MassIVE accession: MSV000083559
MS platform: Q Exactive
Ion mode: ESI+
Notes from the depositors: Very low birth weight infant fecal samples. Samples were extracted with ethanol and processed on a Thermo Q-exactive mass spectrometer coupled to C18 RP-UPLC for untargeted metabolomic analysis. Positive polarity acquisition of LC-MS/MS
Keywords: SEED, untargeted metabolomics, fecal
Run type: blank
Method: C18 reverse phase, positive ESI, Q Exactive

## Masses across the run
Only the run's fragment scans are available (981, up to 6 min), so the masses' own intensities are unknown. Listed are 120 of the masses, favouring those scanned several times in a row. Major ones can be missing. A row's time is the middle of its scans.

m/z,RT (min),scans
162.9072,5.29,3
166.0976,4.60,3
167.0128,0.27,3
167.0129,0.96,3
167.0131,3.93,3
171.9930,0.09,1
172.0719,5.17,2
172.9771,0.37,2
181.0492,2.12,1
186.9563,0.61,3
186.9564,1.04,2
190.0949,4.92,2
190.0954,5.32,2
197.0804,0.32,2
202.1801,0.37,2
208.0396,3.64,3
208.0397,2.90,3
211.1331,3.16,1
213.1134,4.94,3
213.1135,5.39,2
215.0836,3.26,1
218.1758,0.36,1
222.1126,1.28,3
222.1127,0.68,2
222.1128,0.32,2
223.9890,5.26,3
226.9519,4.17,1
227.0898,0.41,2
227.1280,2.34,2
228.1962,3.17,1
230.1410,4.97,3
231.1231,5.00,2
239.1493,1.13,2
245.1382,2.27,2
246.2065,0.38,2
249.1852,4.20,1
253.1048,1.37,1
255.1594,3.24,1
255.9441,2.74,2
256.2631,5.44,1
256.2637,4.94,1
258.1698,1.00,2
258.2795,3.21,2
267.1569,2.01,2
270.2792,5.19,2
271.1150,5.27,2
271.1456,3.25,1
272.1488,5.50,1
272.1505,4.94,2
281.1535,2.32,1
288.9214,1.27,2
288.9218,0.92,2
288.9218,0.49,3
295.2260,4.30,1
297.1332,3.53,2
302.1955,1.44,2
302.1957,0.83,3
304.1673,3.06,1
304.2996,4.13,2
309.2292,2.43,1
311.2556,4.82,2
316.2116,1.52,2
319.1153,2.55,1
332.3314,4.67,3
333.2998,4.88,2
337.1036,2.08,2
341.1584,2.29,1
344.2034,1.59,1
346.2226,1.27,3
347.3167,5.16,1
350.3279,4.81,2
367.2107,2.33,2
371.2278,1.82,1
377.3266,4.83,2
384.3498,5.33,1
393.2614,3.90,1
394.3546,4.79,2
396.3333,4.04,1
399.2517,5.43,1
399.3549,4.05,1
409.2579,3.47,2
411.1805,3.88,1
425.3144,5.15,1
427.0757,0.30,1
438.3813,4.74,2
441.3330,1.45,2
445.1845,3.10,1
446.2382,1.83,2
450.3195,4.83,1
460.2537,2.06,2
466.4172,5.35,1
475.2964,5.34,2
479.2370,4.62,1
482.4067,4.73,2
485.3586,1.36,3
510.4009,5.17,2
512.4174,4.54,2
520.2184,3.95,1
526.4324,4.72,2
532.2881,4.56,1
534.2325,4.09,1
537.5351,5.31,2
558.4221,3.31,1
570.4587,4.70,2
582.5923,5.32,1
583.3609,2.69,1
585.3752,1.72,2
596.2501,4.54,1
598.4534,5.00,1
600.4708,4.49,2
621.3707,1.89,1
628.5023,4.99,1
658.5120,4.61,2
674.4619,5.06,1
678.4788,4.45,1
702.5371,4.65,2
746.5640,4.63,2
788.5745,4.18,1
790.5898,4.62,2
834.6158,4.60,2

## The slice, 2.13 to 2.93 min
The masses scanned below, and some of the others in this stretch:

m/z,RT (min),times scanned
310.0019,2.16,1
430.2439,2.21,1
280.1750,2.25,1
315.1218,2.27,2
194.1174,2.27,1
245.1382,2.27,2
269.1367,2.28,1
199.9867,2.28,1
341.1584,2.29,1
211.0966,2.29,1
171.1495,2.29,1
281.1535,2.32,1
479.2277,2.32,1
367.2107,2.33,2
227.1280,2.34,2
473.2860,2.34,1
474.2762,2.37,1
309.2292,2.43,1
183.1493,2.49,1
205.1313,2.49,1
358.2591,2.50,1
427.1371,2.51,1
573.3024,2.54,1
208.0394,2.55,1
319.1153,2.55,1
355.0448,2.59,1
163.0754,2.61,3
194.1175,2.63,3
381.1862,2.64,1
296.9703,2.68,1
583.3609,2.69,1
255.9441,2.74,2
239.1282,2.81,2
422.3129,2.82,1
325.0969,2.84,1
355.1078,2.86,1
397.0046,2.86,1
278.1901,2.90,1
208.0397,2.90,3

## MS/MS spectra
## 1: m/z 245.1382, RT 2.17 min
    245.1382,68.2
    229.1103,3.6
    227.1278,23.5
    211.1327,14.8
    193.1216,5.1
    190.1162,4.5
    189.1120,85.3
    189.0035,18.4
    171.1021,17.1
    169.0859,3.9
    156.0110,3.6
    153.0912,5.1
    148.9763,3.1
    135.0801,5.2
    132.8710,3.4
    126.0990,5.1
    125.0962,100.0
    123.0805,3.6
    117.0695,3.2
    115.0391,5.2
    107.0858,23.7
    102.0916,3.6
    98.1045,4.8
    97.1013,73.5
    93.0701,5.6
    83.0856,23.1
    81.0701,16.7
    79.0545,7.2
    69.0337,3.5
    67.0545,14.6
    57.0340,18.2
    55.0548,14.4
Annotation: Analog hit: Diethyl 2-methyl-3-oxosuccinate | CCOC(=O)C(=O)C(C)C(=O)OCC | [M+H]+ | delta +42.0470 | +C3H6. That gives C12H20O5 ([M+H]+). The link is tentative.
Peaks: 55.0548 = C4H7+ | 57.0340 = C3H5O+ | 67.0545 = C5H7+ | 69.0337 = C4H5O+ | 79.0545 = C6H7+ | 81.0701 = C6H9+ | 83.0856 = C6H11+ | 93.0701 = C7H9+ | 97.1013 = C7H13+ | 107.0858 = C8H11+ | 125.0962 = C8H13O+ | 135.0801 = C9H11O+ | 153.0912 = C9H13O2+ loss of C3H8O3 | 171.1021 = C9H15O3+ loss of C3H6O2 | 189.1120 = C9H17O4+ loss of C3H4O | 245.1382 = C12H21O5+ precursor

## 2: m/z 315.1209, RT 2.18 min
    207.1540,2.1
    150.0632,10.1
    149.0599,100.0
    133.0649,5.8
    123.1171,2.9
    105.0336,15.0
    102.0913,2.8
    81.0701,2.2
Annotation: [M+H]+ of C18H18O5, probably Diethylene glycol dibenzoate, O=C(OCCOCCOC(=O)c1ccccc1)c1ccccc1. (p = 0.84).
Structure candidates for C18H18O5 [M+H]+, most likely first: Diethylene glycol dibenzoate, O=C(OCCOCCOC(=O)c1ccccc1)c1ccccc1: 0.84 | not listed: 0.16
Peaks: 105.0336 = C7H5O+ benzoyl | 133.0649 = C9H9O+ | 149.0599 = C9H9O2+ (*CCOC(=O)c1ccccc1)

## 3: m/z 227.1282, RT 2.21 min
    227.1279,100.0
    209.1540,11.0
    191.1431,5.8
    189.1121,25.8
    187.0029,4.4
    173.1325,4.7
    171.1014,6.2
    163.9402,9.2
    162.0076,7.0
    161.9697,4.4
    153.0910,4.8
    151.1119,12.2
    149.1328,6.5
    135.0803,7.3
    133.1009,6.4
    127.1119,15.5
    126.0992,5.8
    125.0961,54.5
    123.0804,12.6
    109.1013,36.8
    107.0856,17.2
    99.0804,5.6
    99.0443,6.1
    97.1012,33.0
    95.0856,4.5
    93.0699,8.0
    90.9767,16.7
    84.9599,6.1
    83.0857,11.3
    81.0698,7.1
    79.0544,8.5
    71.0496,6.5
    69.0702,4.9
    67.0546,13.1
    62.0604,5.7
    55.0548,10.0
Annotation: Appears at about the same time as scan 1, and together they fit one molecule, C12H20O5, as [M+H]+ there and [M+H-H2O]+ here. That would make the ion C12H19O4+.
Peaks: 55.0548 = C4H7+ | 67.0546 = C5H7+ | 69.0702 = C5H9+ | 71.0496 = C4H7O+ | 79.0544 = C6H7+ | 81.0698 = C6H9+ | 83.0857 = C6H11+ | 93.0699 = C7H9+ | 95.0856 = C7H11+ | 97.1012 = C7H13+ | 99.0443 = C5H7O2+ | 99.0804 = C6H11O+ | 107.0856 = C8H11+ | 109.1013 = C8H13+ | 123.0804 = C8H11O+ | 125.0961 = C8H13O+ | 127.1119 = C8H15O+ | 133.1009 = C10H13+ loss of C2H6O4 | 135.0803 = C9H11O+ loss of C3H8O3 | 149.1328 = C11H17+ loss of CH2O4 | 151.1119 = C10H15O+ loss of C2H4O3 | 153.0910 = C9H13O2+ loss of C3H6O2 | 171.1014 = C9H15O3+ loss of C3H4O | 189.1121 = C9H17O4+ loss of C3H2 | 227.1279 = C12H19O4+ precursor

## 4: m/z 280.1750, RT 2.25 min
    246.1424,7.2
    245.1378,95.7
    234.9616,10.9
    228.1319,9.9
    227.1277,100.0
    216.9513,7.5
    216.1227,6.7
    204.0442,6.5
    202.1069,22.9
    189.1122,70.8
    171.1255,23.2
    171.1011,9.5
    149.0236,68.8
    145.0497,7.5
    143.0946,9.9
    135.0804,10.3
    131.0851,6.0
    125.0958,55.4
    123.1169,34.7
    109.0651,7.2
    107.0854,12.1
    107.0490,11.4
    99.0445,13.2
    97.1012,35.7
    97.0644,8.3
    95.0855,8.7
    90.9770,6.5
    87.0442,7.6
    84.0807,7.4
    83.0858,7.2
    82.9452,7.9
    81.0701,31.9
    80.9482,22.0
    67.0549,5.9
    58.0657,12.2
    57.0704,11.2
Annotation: Best ion formula, uncertain: C12H26NO6+. (p = 0.83).
Peaks: 57.0704 = C4H9+ | 67.0549 = C5H7+ | 81.0701 = C6H9+ | 83.0858 = C6H11+ | 87.0442 = C4H7O2+ | 95.0855 = C7H11+ | 97.0644 = C6H9O+ | 97.1012 = C7H13+ | 99.0445 = C5H7O2+ | 107.0490 = C7H7O+ | 107.0854 = C8H11+ | 109.0651 = C7H9O+ | 123.1169 = C9H15+ | 125.0958 = C8H13O+ | 131.0851 = C10H11+ | 135.0804 = C9H11O+ | 145.0497 = C6H9O4+ | 171.1011 = C9H15O3+ | 189.1122 = C9H17O4+ loss of C3H9NO2 | 202.1069 = C9H16NO4+ | 216.1227 = C10H18NO4+ | 227.1277 = C12H19O4+ loss of 2 H2O + NH3 | 245.1378 = C12H21O5+ loss of H2O + NH3

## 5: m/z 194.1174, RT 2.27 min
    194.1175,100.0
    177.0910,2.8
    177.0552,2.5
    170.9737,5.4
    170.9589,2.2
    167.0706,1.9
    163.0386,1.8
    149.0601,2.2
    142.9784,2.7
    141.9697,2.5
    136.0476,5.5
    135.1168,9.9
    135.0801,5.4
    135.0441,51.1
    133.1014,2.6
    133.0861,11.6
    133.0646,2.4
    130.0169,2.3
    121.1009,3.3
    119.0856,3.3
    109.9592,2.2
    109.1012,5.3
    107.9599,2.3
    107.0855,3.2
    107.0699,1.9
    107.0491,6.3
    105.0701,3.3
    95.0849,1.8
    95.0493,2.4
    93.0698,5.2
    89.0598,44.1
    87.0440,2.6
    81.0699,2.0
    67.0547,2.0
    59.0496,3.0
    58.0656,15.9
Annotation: Composition C11H16NO2+; not identified further. (p = 1.00).
Structure candidates for C11H16NO2 [M]+, most likely first: (4-carboxyphenyl)methyl-trimethylazanium, C[N+](C)(C)Cc1ccc(C(=O)O)cc1: 0.15 | not listed: 0.85
Peaks: 58.0656 = C3H8N+ | 59.0496 = C3H7O+ | 87.0440 = C4H7O2+ | 93.0698 = C7H9+ | 95.0493 = C6H7O+ loss of C5H9NO | 105.0701 = C8H9+ loss of C3H7NO2 | 107.0491 = C7H7O+ loss of C4H9NO | 107.0855 = C8H11+ loss of C3H5NO2 | 109.1012 = C8H13+ loss of C3H3NO2 | 119.0856 = C9H11+ loss of C2H5NO2 | 121.1009 = C9H13+ loss of C2H3NO2 | 133.0646 = C9H9O+ loss of C2H7NO | 133.1014 = C10H13+ loss of CH3NO2 | 135.0441 = C8H7O2+ loss of C3H9N | 135.0801 = C9H11O+ loss of C2H5NO | 135.1168 = C10H15+ loss of CHNO2 | 149.0601 = C9H9O2+ loss of C2H7N | 177.0910 = C11H13O2+ loss of NH3 | 194.1175 = C11H16NO2+ precursor

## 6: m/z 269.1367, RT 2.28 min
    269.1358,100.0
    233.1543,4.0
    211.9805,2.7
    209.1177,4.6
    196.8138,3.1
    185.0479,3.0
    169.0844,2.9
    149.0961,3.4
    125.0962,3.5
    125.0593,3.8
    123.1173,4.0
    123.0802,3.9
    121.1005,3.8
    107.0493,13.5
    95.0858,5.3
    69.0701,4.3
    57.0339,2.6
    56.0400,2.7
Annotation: Fragments with one fitting formula: 123.1173 C9H15+, 95.0858 C7H11+, 69.0701 C5H9+, 57.0339 C3H5O+. Tentative formulas, best first: C14H21O5+, score 0.10. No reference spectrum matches.

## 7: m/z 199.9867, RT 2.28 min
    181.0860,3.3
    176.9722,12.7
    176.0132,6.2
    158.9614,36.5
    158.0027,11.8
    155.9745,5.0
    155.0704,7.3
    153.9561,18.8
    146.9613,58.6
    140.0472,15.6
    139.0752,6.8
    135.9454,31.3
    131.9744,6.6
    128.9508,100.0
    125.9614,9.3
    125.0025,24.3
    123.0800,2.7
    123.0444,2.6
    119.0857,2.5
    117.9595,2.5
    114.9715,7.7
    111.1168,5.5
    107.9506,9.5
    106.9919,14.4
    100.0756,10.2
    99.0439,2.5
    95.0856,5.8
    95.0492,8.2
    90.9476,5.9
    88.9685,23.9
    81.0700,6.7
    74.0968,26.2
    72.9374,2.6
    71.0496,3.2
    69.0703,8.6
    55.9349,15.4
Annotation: Reads as inorganic or metal-containing ion. (p = 0.80)

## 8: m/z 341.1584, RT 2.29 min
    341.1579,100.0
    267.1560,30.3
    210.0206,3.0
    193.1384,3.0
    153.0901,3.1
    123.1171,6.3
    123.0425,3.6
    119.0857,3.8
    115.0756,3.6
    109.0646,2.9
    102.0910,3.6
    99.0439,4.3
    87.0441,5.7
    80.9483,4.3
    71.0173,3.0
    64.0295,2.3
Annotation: Best ion formula, uncertain: C20H22NO4+. The selected precursor is its M+1 isotope peak.

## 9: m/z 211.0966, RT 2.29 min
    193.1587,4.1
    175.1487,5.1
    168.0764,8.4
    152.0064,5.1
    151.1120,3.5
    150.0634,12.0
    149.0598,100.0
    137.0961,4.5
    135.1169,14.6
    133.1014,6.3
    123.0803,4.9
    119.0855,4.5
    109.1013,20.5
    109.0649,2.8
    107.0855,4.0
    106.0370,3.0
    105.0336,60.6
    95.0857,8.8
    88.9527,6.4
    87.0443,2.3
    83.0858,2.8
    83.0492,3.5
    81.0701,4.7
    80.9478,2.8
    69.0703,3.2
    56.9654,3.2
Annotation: [M+H]+ of C11H14O4; best candidate, uncertain: 2-(2-Hydroxyethoxy)ethyl benzoate, O=C(OCCOCCO)c1ccccc1. (p = 0.64).
Structure candidates for C11H14O4 [M+H]+, most likely first: 2-(2-Hydroxyethoxy)ethyl benzoate, O=C(OCCOCCO)c1ccccc1: 0.64 | not listed: 0.36
Peaks: 81.0701 = C6H9+ | 95.0857 = C7H11+ | 105.0336 = C7H5O+ | 107.0855 = C8H11+ | 109.1013 = C8H13+ | 119.0855 = C9H11+ loss of C2H4O4 | 123.0803 = C8H11O+ loss of C3H4O3 | 133.1014 = C10H13+ loss of CH2O4 | 137.0961 = C9H13O+ loss of C2H2O3 | 149.0598 = C9H9O2+ loss of C2H6O2

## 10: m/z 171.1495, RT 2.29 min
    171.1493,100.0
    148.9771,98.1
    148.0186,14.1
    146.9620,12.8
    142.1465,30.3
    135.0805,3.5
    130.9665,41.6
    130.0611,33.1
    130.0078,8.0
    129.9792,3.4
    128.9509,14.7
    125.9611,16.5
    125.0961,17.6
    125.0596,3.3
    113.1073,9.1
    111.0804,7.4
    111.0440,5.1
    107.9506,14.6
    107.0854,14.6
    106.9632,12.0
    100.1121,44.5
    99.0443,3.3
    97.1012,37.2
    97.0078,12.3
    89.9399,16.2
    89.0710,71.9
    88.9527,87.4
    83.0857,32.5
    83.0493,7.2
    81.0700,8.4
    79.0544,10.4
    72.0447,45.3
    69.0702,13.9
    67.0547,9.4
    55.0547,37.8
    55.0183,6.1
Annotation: C9H19N2O+; most likely C9H18N2O as [M+H]+. No structure assigned.

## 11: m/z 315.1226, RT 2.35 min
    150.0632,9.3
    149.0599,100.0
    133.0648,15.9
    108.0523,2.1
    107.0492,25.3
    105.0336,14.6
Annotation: Best structure, with high confidence: Diethylene glycol dibenzoate, O=C(OCCOCCOC(=O)c1ccccc1)c1ccccc1 (C18H18O5, [M+H]+). (p = 0.91). Class: Benzene and substituted derivatives.
Structure candidates for C18H18O5 [M+H]+, most likely first: Diethylene glycol dibenzoate, O=C(OCCOCCOC(=O)c1ccccc1)c1ccccc1: 0.91 | not listed: 0.09
Peaks: 105.0336 = C7H5O+ benzoyl | 107.0492 = C7H7O+ (*C(=O)c1ccccc1) | 133.0648 = C9H9O+ | 149.0599 = C9H9O2+ (*CCOC(=O)c1ccccc1)

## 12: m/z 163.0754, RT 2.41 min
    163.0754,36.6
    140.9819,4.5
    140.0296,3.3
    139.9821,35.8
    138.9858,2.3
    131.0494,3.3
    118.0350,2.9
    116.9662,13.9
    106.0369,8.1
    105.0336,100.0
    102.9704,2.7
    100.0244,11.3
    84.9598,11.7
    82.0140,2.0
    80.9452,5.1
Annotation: Composition C10H11O2+; not identified further. (p = 1.00).
Peaks: 105.0336 = C7H5O+ loss of C3H6O | 163.0754 = C10H11O2+ precursor

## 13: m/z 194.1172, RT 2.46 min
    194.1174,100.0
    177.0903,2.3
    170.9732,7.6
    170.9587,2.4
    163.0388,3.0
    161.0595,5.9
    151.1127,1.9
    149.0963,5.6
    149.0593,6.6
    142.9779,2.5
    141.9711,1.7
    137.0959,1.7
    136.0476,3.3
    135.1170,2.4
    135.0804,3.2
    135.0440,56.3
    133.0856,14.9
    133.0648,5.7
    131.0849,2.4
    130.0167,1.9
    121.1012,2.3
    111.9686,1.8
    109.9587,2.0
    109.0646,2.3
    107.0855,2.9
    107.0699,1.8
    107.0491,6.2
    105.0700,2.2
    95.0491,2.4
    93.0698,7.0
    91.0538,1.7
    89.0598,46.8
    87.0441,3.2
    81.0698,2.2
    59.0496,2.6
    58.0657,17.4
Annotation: Composition C11H16NO2+; not identified further. (p = 1.00).
Structure candidates for C11H16NO2 [M]+, most likely first: (4-carboxyphenyl)methyl-trimethylazanium, C[N+](C)(C)Cc1ccc(C(=O)O)cc1: 0.15 | not listed: 0.85
Peaks: 58.0657 = C3H8N+ | 59.0496 = C3H7O+ | 87.0441 = C4H7O2+ | 93.0698 = C7H9+ | 95.0491 = C6H7O+ loss of C5H9NO | 107.0491 = C7H7O+ loss of C4H9NO | 107.0855 = C8H11+ loss of C3H5NO2 | 109.0646 = C7H9O+ loss of C4H7NO | 121.1012 = C9H13+ loss of C2H3NO2 | 131.0849 = C10H11+ loss of CH5NO2 | 133.0648 = C9H9O+ loss of C2H7NO | 135.0440 = C8H7O2+ loss of C3H9N | 135.0804 = C9H11O+ loss of C2H5NO | 135.1170 = C10H15+ loss of CHNO2 | 149.0593 = C9H9O2+ loss of C2H7N | 149.0963 = C10H13O+ loss of CH3NO | 177.0903 = C11H13O2+ loss of NH3 | 194.1174 = C11H16NO2+ precursor

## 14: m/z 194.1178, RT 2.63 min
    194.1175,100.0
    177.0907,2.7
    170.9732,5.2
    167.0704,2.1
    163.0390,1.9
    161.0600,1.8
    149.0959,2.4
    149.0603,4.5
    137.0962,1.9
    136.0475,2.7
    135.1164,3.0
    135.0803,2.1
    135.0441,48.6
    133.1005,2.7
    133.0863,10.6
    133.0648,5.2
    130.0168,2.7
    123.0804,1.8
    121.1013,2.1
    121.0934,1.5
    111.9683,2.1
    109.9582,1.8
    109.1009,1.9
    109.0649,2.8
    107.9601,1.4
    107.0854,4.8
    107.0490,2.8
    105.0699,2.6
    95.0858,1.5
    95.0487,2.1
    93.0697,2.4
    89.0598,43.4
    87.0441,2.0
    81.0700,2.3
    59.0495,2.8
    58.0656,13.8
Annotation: Composition C11H16NO2+; not identified further. (p = 1.00).
Structure candidates for C11H16NO2 [M]+, most likely first: (4-carboxyphenyl)methyl-trimethylazanium, C[N+](C)(C)Cc1ccc(C(=O)O)cc1: 0.15 | not listed: 0.85
Peaks: 58.0656 = C3H8N+ | 59.0495 = C3H7O+ | 81.0700 = C6H9+ | 87.0441 = C4H7O2+ | 93.0697 = C7H9+ | 95.0487 = C6H7O+ loss of C5H9NO | 105.0699 = C8H9+ loss of C3H7NO2 | 107.0490 = C7H7O+ loss of C4H9NO | 107.0854 = C8H11+ loss of C3H5NO2 | 109.0649 = C7H9O+ loss of C4H7NO | 121.1013 = C9H13+ loss of C2H3NO2 | 133.0648 = C9H9O+ loss of C2H7NO | 133.1005 = C10H13+ loss of CH3NO2 | 135.0441 = C8H7O2+ loss of C3H9N | 135.0803 = C9H11O+ loss of C2H5NO | 135.1164 = C10H15+ loss of CHNO2 | 149.0603 = C9H9O2+ loss of C2H7N | 149.0959 = C10H13O+ loss of CH3NO | 177.0907 = C11H13O2+ loss of NH3 | 194.1175 = C11H16NO2+ precursor

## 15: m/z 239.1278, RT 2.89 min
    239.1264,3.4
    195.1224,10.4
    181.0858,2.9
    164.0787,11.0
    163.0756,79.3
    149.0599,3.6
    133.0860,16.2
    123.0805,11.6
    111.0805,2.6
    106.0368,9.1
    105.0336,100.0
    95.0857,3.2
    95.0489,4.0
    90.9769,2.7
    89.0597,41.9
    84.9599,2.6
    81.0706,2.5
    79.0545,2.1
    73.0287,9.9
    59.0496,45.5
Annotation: C13H19O4+; most likely C13H18O4 as [M+H]+. No structure assigned. (p = 0.95).
Structure candidates for C13H18O4 [M+H]+, most likely first: 2-[2-(2-methoxyethoxy)ethoxy]-1-phenylethanone, COCCOCCOCC(=O)c1ccccc1: 0.14 | 1-(2-hydroxypropoxy)propan-2-yl benzoate, CC(O)COCC(C)OC(=O)c1ccccc1: 0.09 | not listed: 0.77
Peaks: 59.0496 = C3H7O+ | 73.0287 = C3H5O2+ | 89.0597 = C4H9O2+ | 105.0336 = C7H5O+ | 123.0805 = C8H11O+ | 133.0860 = C6H13O3+ | 163.0756 = C10H11O2+ loss of C3H8O2 | 239.1264 = C13H19O4+ precursor

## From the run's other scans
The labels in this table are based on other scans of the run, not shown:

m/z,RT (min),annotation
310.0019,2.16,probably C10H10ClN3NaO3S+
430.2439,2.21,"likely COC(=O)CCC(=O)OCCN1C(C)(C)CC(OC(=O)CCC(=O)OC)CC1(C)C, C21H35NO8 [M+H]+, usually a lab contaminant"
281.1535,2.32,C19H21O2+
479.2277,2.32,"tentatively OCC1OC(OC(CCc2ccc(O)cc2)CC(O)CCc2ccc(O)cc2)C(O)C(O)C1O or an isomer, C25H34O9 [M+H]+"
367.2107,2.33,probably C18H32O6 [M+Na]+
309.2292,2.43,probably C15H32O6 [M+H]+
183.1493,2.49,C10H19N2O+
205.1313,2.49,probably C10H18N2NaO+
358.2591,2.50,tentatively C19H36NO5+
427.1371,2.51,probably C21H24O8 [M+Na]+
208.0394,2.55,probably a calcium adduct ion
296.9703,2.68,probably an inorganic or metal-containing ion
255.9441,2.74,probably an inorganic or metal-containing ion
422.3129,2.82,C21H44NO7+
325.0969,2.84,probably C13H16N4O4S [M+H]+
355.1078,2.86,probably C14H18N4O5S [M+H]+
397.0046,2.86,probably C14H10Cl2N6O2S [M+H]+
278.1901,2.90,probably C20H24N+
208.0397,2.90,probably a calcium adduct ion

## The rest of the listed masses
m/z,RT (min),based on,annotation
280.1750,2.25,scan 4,tentatively C12H26NO6+
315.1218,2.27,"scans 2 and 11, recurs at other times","likely Diethylene glycol dibenzoate, C18H18O5 [M+H]+, usually a lab contaminant (perhaps background, or a peak's tail)"
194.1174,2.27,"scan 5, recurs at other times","C11H16NO2+ (perhaps background, or a peak's tail)"
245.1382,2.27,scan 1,probably C12H20O5 [M+H]+
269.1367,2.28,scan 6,unassigned
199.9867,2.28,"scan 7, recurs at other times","probably an inorganic or metal-containing ion (perhaps background, or a peak's tail)"
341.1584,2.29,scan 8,perhaps an isotope peak of C20H22NO4+
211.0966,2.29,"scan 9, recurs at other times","tentatively 2-(2-Hydroxyethoxy)ethyl benzoate, C11H14O4 [M+H]+, usually a lab contaminant (perhaps background, or a peak's tail)"
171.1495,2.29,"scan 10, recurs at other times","probably C9H18N2O [M+H]+ (perhaps background, or a peak's tail)"
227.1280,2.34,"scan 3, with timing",probably [M+H-H2O]+ of the molecule that gives 245.1382 (C12H20O5)
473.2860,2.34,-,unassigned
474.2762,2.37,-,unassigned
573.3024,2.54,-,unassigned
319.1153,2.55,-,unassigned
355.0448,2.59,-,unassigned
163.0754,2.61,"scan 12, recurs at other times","C10H11O2+ (perhaps background, or a peak's tail)"
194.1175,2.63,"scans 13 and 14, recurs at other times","C11H16NO2+ (perhaps background, or a peak's tail)"
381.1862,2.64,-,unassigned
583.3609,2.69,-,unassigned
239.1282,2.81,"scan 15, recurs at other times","probably C13H18O4 [M+H]+ (perhaps background, or a peak's tail)"

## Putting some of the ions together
- At 2.27 min, 2 masses probably come from one molecule, C12H20O5: 245.1382 [M+H]+ and 227.1280 [M+H-H2O]+.